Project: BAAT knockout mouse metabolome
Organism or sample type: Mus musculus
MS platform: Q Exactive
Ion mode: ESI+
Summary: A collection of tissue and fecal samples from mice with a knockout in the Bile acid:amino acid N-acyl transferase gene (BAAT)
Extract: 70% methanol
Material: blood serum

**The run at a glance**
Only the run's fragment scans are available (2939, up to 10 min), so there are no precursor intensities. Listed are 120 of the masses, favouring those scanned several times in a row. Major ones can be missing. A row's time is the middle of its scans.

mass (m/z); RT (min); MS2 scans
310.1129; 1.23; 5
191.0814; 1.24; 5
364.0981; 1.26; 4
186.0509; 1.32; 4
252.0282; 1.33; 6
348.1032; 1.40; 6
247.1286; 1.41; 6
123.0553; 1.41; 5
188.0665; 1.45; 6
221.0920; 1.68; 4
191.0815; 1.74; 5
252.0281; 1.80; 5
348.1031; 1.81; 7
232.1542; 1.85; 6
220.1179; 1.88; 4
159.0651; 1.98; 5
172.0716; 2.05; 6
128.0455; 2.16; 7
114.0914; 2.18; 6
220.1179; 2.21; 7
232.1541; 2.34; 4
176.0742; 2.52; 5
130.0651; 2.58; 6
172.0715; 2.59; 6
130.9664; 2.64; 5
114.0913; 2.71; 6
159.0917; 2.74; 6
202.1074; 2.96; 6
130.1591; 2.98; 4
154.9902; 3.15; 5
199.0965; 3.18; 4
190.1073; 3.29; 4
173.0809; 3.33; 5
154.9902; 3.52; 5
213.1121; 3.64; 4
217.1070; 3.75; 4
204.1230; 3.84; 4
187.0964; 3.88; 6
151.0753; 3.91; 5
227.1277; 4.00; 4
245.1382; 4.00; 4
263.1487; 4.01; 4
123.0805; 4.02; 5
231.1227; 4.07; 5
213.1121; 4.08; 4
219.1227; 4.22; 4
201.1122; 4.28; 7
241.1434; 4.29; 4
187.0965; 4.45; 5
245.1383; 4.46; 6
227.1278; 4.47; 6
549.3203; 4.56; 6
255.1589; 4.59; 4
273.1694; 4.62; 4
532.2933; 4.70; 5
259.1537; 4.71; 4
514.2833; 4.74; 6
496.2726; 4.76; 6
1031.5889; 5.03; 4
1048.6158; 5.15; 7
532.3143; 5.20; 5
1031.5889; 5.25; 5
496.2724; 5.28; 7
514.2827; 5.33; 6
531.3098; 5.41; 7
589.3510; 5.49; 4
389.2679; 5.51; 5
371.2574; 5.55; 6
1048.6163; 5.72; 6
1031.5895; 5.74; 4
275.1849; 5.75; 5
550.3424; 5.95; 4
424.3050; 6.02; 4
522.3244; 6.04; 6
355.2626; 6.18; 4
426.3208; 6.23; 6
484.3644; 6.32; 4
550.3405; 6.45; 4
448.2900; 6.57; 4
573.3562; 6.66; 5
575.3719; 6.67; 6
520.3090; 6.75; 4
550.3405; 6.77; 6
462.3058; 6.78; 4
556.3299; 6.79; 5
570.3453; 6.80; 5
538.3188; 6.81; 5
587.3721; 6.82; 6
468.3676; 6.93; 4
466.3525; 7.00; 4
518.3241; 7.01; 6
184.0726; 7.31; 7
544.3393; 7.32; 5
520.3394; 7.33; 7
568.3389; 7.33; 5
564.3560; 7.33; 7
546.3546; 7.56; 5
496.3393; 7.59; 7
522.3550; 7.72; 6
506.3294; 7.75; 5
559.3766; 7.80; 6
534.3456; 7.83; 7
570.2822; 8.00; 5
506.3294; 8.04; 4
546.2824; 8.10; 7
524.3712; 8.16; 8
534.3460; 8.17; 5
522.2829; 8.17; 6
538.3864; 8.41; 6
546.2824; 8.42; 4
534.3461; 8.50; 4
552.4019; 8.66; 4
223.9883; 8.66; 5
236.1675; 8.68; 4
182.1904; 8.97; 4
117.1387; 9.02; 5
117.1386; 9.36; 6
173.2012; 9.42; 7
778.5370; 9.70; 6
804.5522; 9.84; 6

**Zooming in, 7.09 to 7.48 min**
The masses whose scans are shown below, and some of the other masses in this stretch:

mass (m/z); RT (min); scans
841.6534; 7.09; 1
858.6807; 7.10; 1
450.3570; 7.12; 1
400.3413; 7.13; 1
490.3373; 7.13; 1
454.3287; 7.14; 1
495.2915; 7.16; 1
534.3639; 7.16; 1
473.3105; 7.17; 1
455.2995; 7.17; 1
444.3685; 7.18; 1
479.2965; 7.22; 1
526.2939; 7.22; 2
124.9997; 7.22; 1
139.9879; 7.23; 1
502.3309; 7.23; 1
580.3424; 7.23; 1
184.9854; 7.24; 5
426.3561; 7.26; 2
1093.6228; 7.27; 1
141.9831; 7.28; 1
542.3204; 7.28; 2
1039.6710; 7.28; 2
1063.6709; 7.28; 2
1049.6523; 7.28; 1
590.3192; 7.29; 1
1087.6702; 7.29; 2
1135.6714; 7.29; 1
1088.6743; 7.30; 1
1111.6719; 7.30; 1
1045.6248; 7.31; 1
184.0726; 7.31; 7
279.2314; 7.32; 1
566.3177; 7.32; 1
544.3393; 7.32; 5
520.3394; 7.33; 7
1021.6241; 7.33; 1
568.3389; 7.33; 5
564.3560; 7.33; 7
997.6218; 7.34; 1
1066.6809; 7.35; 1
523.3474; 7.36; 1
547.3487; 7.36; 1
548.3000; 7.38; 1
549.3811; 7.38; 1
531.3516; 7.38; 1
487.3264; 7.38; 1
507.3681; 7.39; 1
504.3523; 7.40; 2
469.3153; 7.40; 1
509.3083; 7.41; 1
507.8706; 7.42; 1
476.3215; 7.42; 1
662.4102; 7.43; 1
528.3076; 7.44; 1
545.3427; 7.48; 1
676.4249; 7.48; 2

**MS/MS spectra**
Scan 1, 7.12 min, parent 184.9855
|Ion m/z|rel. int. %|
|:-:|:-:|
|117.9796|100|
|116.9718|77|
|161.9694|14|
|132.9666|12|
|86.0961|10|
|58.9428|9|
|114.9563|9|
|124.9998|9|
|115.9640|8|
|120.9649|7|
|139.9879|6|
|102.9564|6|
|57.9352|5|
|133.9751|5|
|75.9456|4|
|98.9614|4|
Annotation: Likely inorganic or metal-containing ion. Estimated probability 0.80.

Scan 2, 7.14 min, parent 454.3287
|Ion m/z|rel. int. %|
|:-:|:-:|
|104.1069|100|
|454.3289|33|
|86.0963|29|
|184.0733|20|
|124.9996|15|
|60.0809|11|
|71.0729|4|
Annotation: Probably LPC O-14:0, C22H48NO6P, as [M+H]+. Estimated probability 0.81.
Peak formulas, by exact mass:
- 60.0809 = C3H10N+
- 86.0963 = C5H12N+
- 104.1069 = C5H14NO+
- 124.9996 = C2H6O4P+
- 184.0733 = C5H15NO4P+
- 454.3289 = C22H49NO6P+ precursor

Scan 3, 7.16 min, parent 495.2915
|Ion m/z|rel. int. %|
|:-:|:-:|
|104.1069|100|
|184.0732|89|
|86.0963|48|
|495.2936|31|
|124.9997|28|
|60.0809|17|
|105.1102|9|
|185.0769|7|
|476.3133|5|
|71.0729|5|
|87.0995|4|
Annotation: By mass alone: 104.1069 C5H14NO+, 86.0963 C5H12N+, 60.0809 C3H10N+. Possible markers: 104.1069 (choline). Formula: undetermined. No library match.

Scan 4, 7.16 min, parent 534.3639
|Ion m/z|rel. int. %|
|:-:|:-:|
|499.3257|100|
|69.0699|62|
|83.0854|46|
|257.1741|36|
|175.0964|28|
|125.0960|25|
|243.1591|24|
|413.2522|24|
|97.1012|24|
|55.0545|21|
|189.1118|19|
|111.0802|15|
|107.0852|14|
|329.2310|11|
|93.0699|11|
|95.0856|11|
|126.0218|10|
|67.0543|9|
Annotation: Tentative composition C27H52NO9+. Estimated probability 0.54.
Peak formulas, by exact mass:
- 55.0545 = C4H7+
- 67.0543 = C5H7+
- 69.0699 = C5H9+
- 83.0854 = C6H11+
- 93.0699 = C7H9+
- 95.0856 = C7H11+
- 97.1012 = C7H13+
- 107.0852 = C8H11+
- 111.0802 = C7H11O+
- 125.0960 = C8H13O+
- 175.0964 = C8H15O4+
- 189.1118 = C9H17O4+
- 243.1591 = C13H23O4+
- 257.1741 = C14H25O4+
- 329.2310 = C18H33O5+
- 499.3257 = C27H47O8+

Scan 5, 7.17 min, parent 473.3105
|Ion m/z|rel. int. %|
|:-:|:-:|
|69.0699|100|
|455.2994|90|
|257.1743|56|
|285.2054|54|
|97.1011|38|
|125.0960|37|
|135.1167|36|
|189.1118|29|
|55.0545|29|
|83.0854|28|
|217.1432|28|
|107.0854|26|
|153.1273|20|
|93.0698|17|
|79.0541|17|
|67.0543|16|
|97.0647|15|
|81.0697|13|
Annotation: Ion C25H45O8+, likely [M+H]+ of C25H44O8; structure open. Estimated probability 0.98.
Peak formulas, by exact mass:
- 55.0545 = C4H7+
- 67.0543 = C5H7+
- 69.0699 = C5H9+
- 79.0541 = C6H7+
- 81.0697 = C6H9+
- 83.0854 = C6H11+
- 93.0698 = C7H9+
- 97.0647 = C6H9O+
- 97.1011 = C7H13+
- 107.0854 = C8H11+
- 125.0960 = C8H13O+
- 135.1167 = C10H15+
- 153.1273 = C10H17O+
- 189.1118 = C9H17O4+
- 217.1432 = C11H21O4+
- 257.1743 = C14H25O4+
- 285.2054 = C16H29O4+
- 455.2994 = C25H43O7+
Candidates for C25H44O8 [M+H]+, with the chance of each:
- 0.17 CC(C)(COC(=O)CCCCCCCCCC(=O)O)COC(=O)CCCCCCCC(=O)O (in silico)
- 0.83 none of these

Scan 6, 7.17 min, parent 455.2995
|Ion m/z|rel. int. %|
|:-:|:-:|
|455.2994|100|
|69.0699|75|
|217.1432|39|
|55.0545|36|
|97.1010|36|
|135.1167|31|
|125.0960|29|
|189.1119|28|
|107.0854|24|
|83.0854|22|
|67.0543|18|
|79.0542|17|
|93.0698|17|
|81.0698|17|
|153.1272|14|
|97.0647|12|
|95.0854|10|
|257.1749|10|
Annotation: Appears at about the same time as scan 5, and the two masses fit one molecule, C25H44O8, as [M+H]+ there and [M+H-H2O]+ here. The ion is then C25H43O7+.
Peak formulas, by exact mass:
- 55.0545 = C4H7+
- 67.0543 = C5H7+
- 69.0699 = C5H9+
- 79.0542 = C6H7+
- 81.0698 = C6H9+
- 83.0854 = C6H11+
- 93.0698 = C7H9+
- 95.0854 = C7H11+
- 97.0647 = C6H9O+
- 97.1010 = C7H13+
- 107.0854 = C8H11+
- 125.0960 = C8H13O+
- 135.1167 = C10H15+
- 153.1272 = C10H17O+
- 189.1119 = C9H17O4+
- 217.1432 = C11H21O4+
- 257.1749 = C14H25O4+
- 455.2994 = C25H43O7+ precursor

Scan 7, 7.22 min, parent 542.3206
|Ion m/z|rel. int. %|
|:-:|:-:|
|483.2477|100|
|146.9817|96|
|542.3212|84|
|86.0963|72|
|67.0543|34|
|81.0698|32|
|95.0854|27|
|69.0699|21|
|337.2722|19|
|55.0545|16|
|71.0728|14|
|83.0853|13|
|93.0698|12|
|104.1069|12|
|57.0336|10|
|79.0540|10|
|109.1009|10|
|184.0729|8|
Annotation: Probably LPC 18:2, C26H50NO7P, as [M+Na]+. Estimated probability 0.85.
Peak formulas, by exact mass:
- 55.0545 = C4H7+
- 57.0336 = C3H5O+
- 67.0543 = C5H7+
- 69.0699 = C5H9+
- 79.0540 = C6H7+
- 81.0698 = C6H9+
- 83.0853 = C6H11+
- 86.0963 = C5H12N+
- 93.0698 = C7H9+
- 95.0854 = C7H11+
- 104.1069 = C5H14NO+
- 109.1009 = C8H13+
- 146.9817 = C2H5NaO4P+
- 483.2477 = C23H41NaO7P+
- 542.3212 = C26H50NNaO7P+ precursor

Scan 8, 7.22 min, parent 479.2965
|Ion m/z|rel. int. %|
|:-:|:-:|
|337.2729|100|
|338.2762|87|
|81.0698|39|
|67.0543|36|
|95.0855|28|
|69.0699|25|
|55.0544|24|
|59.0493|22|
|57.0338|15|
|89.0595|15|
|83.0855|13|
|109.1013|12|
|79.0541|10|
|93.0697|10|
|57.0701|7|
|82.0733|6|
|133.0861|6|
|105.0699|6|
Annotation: Composition C23H45NO7P+; not identified further. Estimated probability 0.97. Class: Glycerophospholipids. What was isolated is the M+1 isotope of that ion.

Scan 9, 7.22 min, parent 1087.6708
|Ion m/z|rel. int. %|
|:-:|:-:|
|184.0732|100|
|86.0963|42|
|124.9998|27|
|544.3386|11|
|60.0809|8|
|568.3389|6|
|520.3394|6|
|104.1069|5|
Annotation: Tentative composition C56H101N2O14P2+. This scan alone may not settle the call. Estimated probability 0.83.
Peak formulas, by exact mass:
- 60.0809 = C3H10N+
- 86.0963 = C5H12N+
- 104.1069 = C5H14NO+
- 124.9998 = C2H6O4P+
- 184.0732 = C5H15NO4P+

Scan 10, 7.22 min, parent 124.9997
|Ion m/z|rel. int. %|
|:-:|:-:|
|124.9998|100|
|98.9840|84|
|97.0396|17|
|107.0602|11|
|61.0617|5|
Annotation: Tentative composition C2H6O4P+. May be an in-source fragment. Estimated probability 0.65.
Peak formulas, by exact mass:
- 98.9840 = H4O4P+
- 124.9998 = C2H6O4P+ precursor

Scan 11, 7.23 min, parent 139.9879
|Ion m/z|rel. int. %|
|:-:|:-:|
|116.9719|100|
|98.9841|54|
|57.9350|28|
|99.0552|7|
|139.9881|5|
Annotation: Likely inorganic or metal-containing ion. Estimated probability 0.80.

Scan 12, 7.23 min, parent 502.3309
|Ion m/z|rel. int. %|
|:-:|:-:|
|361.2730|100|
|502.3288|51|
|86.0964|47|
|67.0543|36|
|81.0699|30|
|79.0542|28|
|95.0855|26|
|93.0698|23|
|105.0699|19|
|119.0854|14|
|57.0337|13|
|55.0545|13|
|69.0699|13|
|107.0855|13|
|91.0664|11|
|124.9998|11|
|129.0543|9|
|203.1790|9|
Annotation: Candidate ion formulas, none certain: C33H44NO3+, score 0.62. If C33H44NO3+: peaks explained: 361.2730 C23H37O3+, 203.1790 C15H23+, 129.0543 C6H9O3+, 119.0854 C9H11+, 107.0855 C8H11+, 105.0699 C8H9+, 95.0855 C7H11+, 93.0698 C7H9+, 86.0964 C5H12N+, 81.0699 C6H9+, 79.0542 C6H7+, 69.0699 C5H9+, 67.0543 C5H7+, 57.0337 C3H5O+, 55.0545 C4H7+. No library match.

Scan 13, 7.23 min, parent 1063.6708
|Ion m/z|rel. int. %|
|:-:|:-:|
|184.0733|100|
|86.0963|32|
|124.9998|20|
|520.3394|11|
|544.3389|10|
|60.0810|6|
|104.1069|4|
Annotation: A weak lead: LPC 19:3, C27H50NO7P, [2M+H]+. This ion alone may not settle the call. Estimated probability 0.59.
Peak formulas, by exact mass:
- 60.0810 = C3H10N+
- 86.0963 = C5H12N+
- 104.1069 = C5H14NO+
- 124.9998 = C2H6O4P+
- 184.0733 = C5H15NO4P+

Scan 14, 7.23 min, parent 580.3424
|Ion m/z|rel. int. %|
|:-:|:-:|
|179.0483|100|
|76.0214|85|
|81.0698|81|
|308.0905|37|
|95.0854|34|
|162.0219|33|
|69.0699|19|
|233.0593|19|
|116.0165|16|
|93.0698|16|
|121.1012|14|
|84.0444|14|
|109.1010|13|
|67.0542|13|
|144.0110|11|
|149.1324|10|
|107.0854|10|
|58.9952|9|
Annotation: Ion C30H50N3O6S+, likely [M+H]+ of C30H49N3O6S; structure open. Estimated probability 0.88.
Peak formulas, by exact mass:
- 58.9952 = C2H3S+
- 67.0542 = C5H7+
- 69.0699 = C5H9+
- 76.0214 = C2H6NS+
- 81.0698 = C6H9+
- 84.0444 = C4H6NO+
- 93.0698 = C7H9+
- 95.0854 = C7H11+
- 107.0854 = C8H11+
- 109.1010 = C8H13+
- 116.0165 = C4H6NOS+
- 121.1012 = C9H13+
- 144.0110 = C5H6NO2S+
- 149.1324 = C11H17+
- 162.0219 = C5H8NO3S+
Candidates for C30H49N3O6S [M+H]+, with the chance of each:
- 0.47 CC(C)=CCCC(C)=CCCC(C)=CCCC(C)=CCSCC(NC(=O)CCC(N)C(=O)O)C(=O)NCC(=O)O
- 0.14 CC(C)=CCCC(C)=CCCC(C)=CCCC(C)=CCNC(CCC(=O)NC(CS)C(=O)NCC(=O)O)C(=O)O
- 0.39 none of these

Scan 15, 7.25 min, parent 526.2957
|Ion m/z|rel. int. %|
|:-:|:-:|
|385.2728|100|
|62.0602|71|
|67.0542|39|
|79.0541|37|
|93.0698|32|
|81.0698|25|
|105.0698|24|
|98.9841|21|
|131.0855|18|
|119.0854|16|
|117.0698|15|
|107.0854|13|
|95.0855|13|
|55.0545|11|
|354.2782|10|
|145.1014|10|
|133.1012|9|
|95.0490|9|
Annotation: By mass alone: 145.1014 C11H13+, 133.1012 C10H13+, 131.0855 C10H11+, 119.0854 C9H11+, 117.0698 C9H9+, 107.0854 C8H11+, 105.0698 C8H9+, 95.0855 C7H11+, 95.0490 C6H7O+, 93.0698 C7H9+, 81.0698 C6H9+, 79.0541 C6H7+, 67.0542 C5H7+, 62.0602 C2H8NO+, 55.0545 C4H7+. Candidate ion formulas, none certain: C34H40NO4+, score 0.42. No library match.

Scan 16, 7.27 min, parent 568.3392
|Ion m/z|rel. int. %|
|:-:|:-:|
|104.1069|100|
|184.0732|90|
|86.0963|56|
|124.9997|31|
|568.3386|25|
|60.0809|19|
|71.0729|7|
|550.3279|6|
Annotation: [M+H]+ of LPC 22:6, C30H50NO7P (rule-based lipid annotation).
Peak formulas, by exact mass:
- 60.0809 = C3H10N+
- 86.0963 = C5H12N+
- 104.1069 = C5H14NO+
- 124.9997 = C2H6O4P+
- 184.0732 = C5H15NO4P+
- 550.3279 = C30H49NO6P+
- 568.3386 = C30H51NO7P+ precursor

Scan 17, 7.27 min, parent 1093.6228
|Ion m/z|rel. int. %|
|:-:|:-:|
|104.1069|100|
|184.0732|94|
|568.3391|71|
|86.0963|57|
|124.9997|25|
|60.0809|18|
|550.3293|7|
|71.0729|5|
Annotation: By mass alone: 104.1069 C5H14NO+, 86.0963 C5H12N+, 60.0809 C3H10N+. Possible markers: 104.1069 (choline). Formula: undetermined. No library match.

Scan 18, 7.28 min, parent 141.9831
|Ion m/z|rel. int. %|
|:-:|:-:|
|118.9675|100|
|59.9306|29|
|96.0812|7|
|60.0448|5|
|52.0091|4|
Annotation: Likely inorganic or metal-containing ion. Estimated probability 0.80.

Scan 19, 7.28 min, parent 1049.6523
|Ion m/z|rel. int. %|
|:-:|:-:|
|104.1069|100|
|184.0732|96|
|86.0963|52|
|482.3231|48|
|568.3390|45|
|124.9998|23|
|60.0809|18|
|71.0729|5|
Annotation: By mass alone: 104.1069 C5H14NO+, 86.0963 C5H12N+, 60.0809 C3H10N+. Possible markers: 104.1069 (choline). Formula: undetermined. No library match.

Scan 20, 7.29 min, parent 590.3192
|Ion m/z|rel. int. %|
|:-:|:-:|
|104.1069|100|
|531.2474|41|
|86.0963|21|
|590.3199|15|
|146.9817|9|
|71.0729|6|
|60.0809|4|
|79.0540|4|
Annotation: Appears at about the same time as scan 16, and the two masses fit one molecule, C30H50NO7P, as [M+H]+ there and [M+Na]+ here. A weak lead: LPC 22:6, C30H50NO7P, [M+Na]+. Estimated probability 0.69.
Peak formulas, by exact mass:
- 60.0809 = C3H10N+
- 79.0540 = C6H7+
- 86.0963 = C5H12N+
- 104.1069 = C5H14NO+
- 146.9817 = C2H5NaO4P+
- 531.2474 = C27H41NaO7P+
- 590.3199 = C30H50NNaO7P+ precursor

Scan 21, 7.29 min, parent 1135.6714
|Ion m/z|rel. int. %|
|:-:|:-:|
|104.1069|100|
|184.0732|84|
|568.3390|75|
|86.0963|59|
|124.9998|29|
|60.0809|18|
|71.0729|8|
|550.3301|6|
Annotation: Elutes with scan 16, and the two masses fit one molecule, C30H50NO7P, as [M+H]+ there and [2M+H]+ here. The ion is then C60H101N2O14P2+.
Peak formulas, by exact mass:
- 60.0809 = C3H10N+
- 86.0963 = C5H12N+
- 104.1069 = C5H14NO+
- 124.9998 = C2H6O4P+
- 184.0732 = C5H15NO4P+

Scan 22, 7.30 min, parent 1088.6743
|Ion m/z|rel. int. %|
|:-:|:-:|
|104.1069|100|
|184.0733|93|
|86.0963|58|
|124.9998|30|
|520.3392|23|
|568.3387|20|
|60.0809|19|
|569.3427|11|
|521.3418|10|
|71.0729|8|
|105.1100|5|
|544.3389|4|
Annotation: Tentative composition C56H101N2O14P2+. What was isolated is the M+1 isotope of that ion. Estimated probability 0.83.

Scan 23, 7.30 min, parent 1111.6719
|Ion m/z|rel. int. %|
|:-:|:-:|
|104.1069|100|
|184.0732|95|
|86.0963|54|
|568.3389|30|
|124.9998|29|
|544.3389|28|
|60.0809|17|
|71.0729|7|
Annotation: By mass alone: 104.1069 C5H14NO+, 86.0963 C5H12N+, 60.0809 C3H10N+. Possible markers: 104.1069 (choline). Formula: undetermined. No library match.

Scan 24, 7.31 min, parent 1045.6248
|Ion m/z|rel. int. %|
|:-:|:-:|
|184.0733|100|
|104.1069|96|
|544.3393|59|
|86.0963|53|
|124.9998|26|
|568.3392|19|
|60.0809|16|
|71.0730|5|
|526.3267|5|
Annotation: By mass alone: 104.1069 C5H14NO+, 86.0963 C5H12N+, 60.0809 C3H10N+. Possible markers: 104.1069 (choline). Formula: undetermined. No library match.

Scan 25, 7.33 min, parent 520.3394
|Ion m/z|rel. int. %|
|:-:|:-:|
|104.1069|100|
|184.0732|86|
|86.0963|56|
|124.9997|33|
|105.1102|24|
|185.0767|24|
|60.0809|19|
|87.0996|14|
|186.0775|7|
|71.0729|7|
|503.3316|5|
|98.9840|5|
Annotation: Comes out with scan 7, and together they fit one molecule, C26H50NO7P, as [M+Na]+ there and [M+H]+ here. LPC 18:2, C26H50NO7P, [M+H]+; lysophosphatidylcholine by its class-specific fragments.
Peak formulas, by exact mass:
- 60.0809 = C3H10N+
- 86.0963 = C5H12N+
- 98.9840 = H4O4P+
- 104.1069 = C5H14NO+
- 124.9997 = C2H6O4P+
- 184.0732 = C5H15NO4P+

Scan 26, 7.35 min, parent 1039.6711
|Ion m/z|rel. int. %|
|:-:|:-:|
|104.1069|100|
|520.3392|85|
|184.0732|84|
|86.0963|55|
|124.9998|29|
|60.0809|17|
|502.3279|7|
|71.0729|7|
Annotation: Comes out with scan 7, and together they fit one molecule, C26H50NO7P, as [M+Na]+ there and [2M+H]+ here. So this ion is probably C52H101N2O14P2+.
Peak formulas, by exact mass:
- 60.0809 = C3H10N+
- 86.0963 = C5H12N+
- 104.1069 = C5H14NO+
- 124.9998 = C2H6O4P+
- 184.0732 = C5H15NO4P+
- 502.3279 = C26H49NO6P+

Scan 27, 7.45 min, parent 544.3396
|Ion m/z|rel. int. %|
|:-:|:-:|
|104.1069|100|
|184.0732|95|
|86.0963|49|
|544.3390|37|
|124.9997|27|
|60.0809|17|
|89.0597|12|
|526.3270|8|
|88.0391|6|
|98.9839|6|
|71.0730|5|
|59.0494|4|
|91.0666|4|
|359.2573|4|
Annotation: lysophosphatidylcholine; LPC 20:4; C28H50NO7P; [M+H]+.
Peak formulas, by exact mass:
- 59.0494 = C3H7O+
- 60.0809 = C3H10N+
- 86.0963 = C5H12N+
- 88.0391 = C3H6NO2+
- 98.9839 = H4O4P+
- 104.1069 = C5H14NO+
- 124.9997 = C2H6O4P+
- 184.0732 = C5H15NO4P+
- 359.2573 = C23H35O3+
- 526.3270 = C28H49NO6P+
- 544.3390 = C28H51NO7P+ precursor

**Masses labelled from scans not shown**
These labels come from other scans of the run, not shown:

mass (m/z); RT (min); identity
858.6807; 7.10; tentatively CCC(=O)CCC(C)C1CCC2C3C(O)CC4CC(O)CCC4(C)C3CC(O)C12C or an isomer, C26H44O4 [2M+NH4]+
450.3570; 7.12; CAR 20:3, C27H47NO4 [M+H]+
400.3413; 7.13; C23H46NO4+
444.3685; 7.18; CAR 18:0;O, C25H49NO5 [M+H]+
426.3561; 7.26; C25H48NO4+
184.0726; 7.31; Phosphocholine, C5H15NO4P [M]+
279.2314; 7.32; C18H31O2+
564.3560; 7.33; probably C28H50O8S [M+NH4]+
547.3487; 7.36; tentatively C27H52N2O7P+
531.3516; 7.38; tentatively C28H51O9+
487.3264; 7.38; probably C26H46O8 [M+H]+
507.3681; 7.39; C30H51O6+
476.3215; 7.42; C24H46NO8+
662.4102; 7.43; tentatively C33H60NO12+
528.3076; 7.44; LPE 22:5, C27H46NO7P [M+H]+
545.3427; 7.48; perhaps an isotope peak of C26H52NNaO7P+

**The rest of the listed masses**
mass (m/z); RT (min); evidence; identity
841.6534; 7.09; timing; probably [2M+H]+ of the molecule that gives 858.6807 (C26H44O4)
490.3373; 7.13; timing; probably [M+NH4]+ of the molecule that gives 473.3105 (C25H44O8)
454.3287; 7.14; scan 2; likely LPC O-14:0, C22H48NO6P [M+H]+
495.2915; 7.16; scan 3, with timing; probably [M+Na]+ of the molecule that gives 473.3105 (C25H44O8)
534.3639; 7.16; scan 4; tentatively C27H52NO9+
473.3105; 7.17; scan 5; probably C25H44O8 [M+H]+
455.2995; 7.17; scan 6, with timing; probably [M+H-H2O]+ of the molecule that gives 473.3105 (C25H44O8)
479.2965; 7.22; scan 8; perhaps an isotope peak of C23H45NO7P+
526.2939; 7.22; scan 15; unknown
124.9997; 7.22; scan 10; tentatively C2H6O4P+
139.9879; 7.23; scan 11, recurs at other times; probably an inorganic or metal-containing ion (perhaps background, or a peak's tail)
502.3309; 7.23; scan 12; unknown
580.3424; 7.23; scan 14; probably C30H49N3O6S [M+H]+
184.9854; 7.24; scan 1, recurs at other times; probably an inorganic or metal-containing ion (perhaps background, or a peak's tail)
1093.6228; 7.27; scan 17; unknown
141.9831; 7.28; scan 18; probably an inorganic or metal-containing ion
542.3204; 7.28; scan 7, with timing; probably [M+Na]+ of the molecule that gives 520.3394 (LPC 18:2)
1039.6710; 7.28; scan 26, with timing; probably [2M+H]+ of the molecule that gives 520.3394 (LPC 18:2)
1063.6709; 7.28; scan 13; tentatively LPC 19:3, C27H50NO7P [2M+H]+
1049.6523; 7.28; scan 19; unknown
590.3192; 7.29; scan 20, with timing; probably [M+Na]+ of the molecule that gives 568.3389 (LPC 22:6)
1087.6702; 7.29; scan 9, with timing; probably [2M+H]+ of the molecule that gives 544.3393 (LPC 20:4)
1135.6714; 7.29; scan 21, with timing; probably [2M+H]+ of the molecule that gives 568.3389 (LPC 22:6)
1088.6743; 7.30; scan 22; perhaps an isotope peak of C56H101N2O14P2+
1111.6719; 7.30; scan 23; unknown
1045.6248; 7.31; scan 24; unknown
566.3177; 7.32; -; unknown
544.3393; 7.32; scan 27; LPC 20:4, C28H50NO7P [M+H]+
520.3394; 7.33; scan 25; LPC 18:2, C26H50NO7P [M+H]+
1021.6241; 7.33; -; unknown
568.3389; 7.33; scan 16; LPC 22:6, C30H50NO7P [M+H]+
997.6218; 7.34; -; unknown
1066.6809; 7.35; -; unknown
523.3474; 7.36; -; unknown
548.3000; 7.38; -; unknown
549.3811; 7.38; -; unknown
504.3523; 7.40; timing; probably [M+NH4]+ of the molecule that gives 487.3264 (C26H46O8)
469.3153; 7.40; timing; probably [M+H-H2O]+ of the molecule that gives 487.3264 (C26H46O8)
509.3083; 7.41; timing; probably [M+Na]+ of the molecule that gives 487.3264 (C26H46O8)
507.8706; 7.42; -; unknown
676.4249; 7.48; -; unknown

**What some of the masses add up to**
- At 7.10 min, 2 masses probably come from one molecule, tentatively CCC(=O)CCC(C)C1CCC2C3C(O)CC4CC(O)CCC4(C)C3CC(O)C12C or an isomer (C26H44O4): 858.6807 [2M+NH4]+ and 841.6534 [2M+H]+.
- At 7.17 min, 4 masses probably come from one molecule, C25H44O8: 473.3105 [M+H]+, 495.2915 [M+Na]+, 490.3373 [M+NH4]+ and 455.2995 [M+H-H2O]+.
- At 7.32 min, 2 masses probably come from one molecule, LPC 20:4 (C28H50NO7P): 544.3393 [M+H]+ and 1087.6702 [2M+H]+.
- At 7.33 min, 3 masses probably come from one molecule, LPC 18:2 (C26H50NO7P): 520.3394 [M+H]+, 542.3204 [M+Na]+ and 1039.6710 [2M+H]+.
- At 7.33 min, 3 masses probably come from one molecule, LPC 22:6 (C30H50NO7P): 568.3389 [M+H]+, 590.3192 [M+Na]+ and 1135.6714 [2M+H]+.
- At 7.38 min, 4 masses probably come from one molecule, C26H46O8: 487.3264 [M+H]+, 509.3083 [M+Na]+, 504.3523 [M+NH4]+ and 469.3153 [M+H-H2O]+.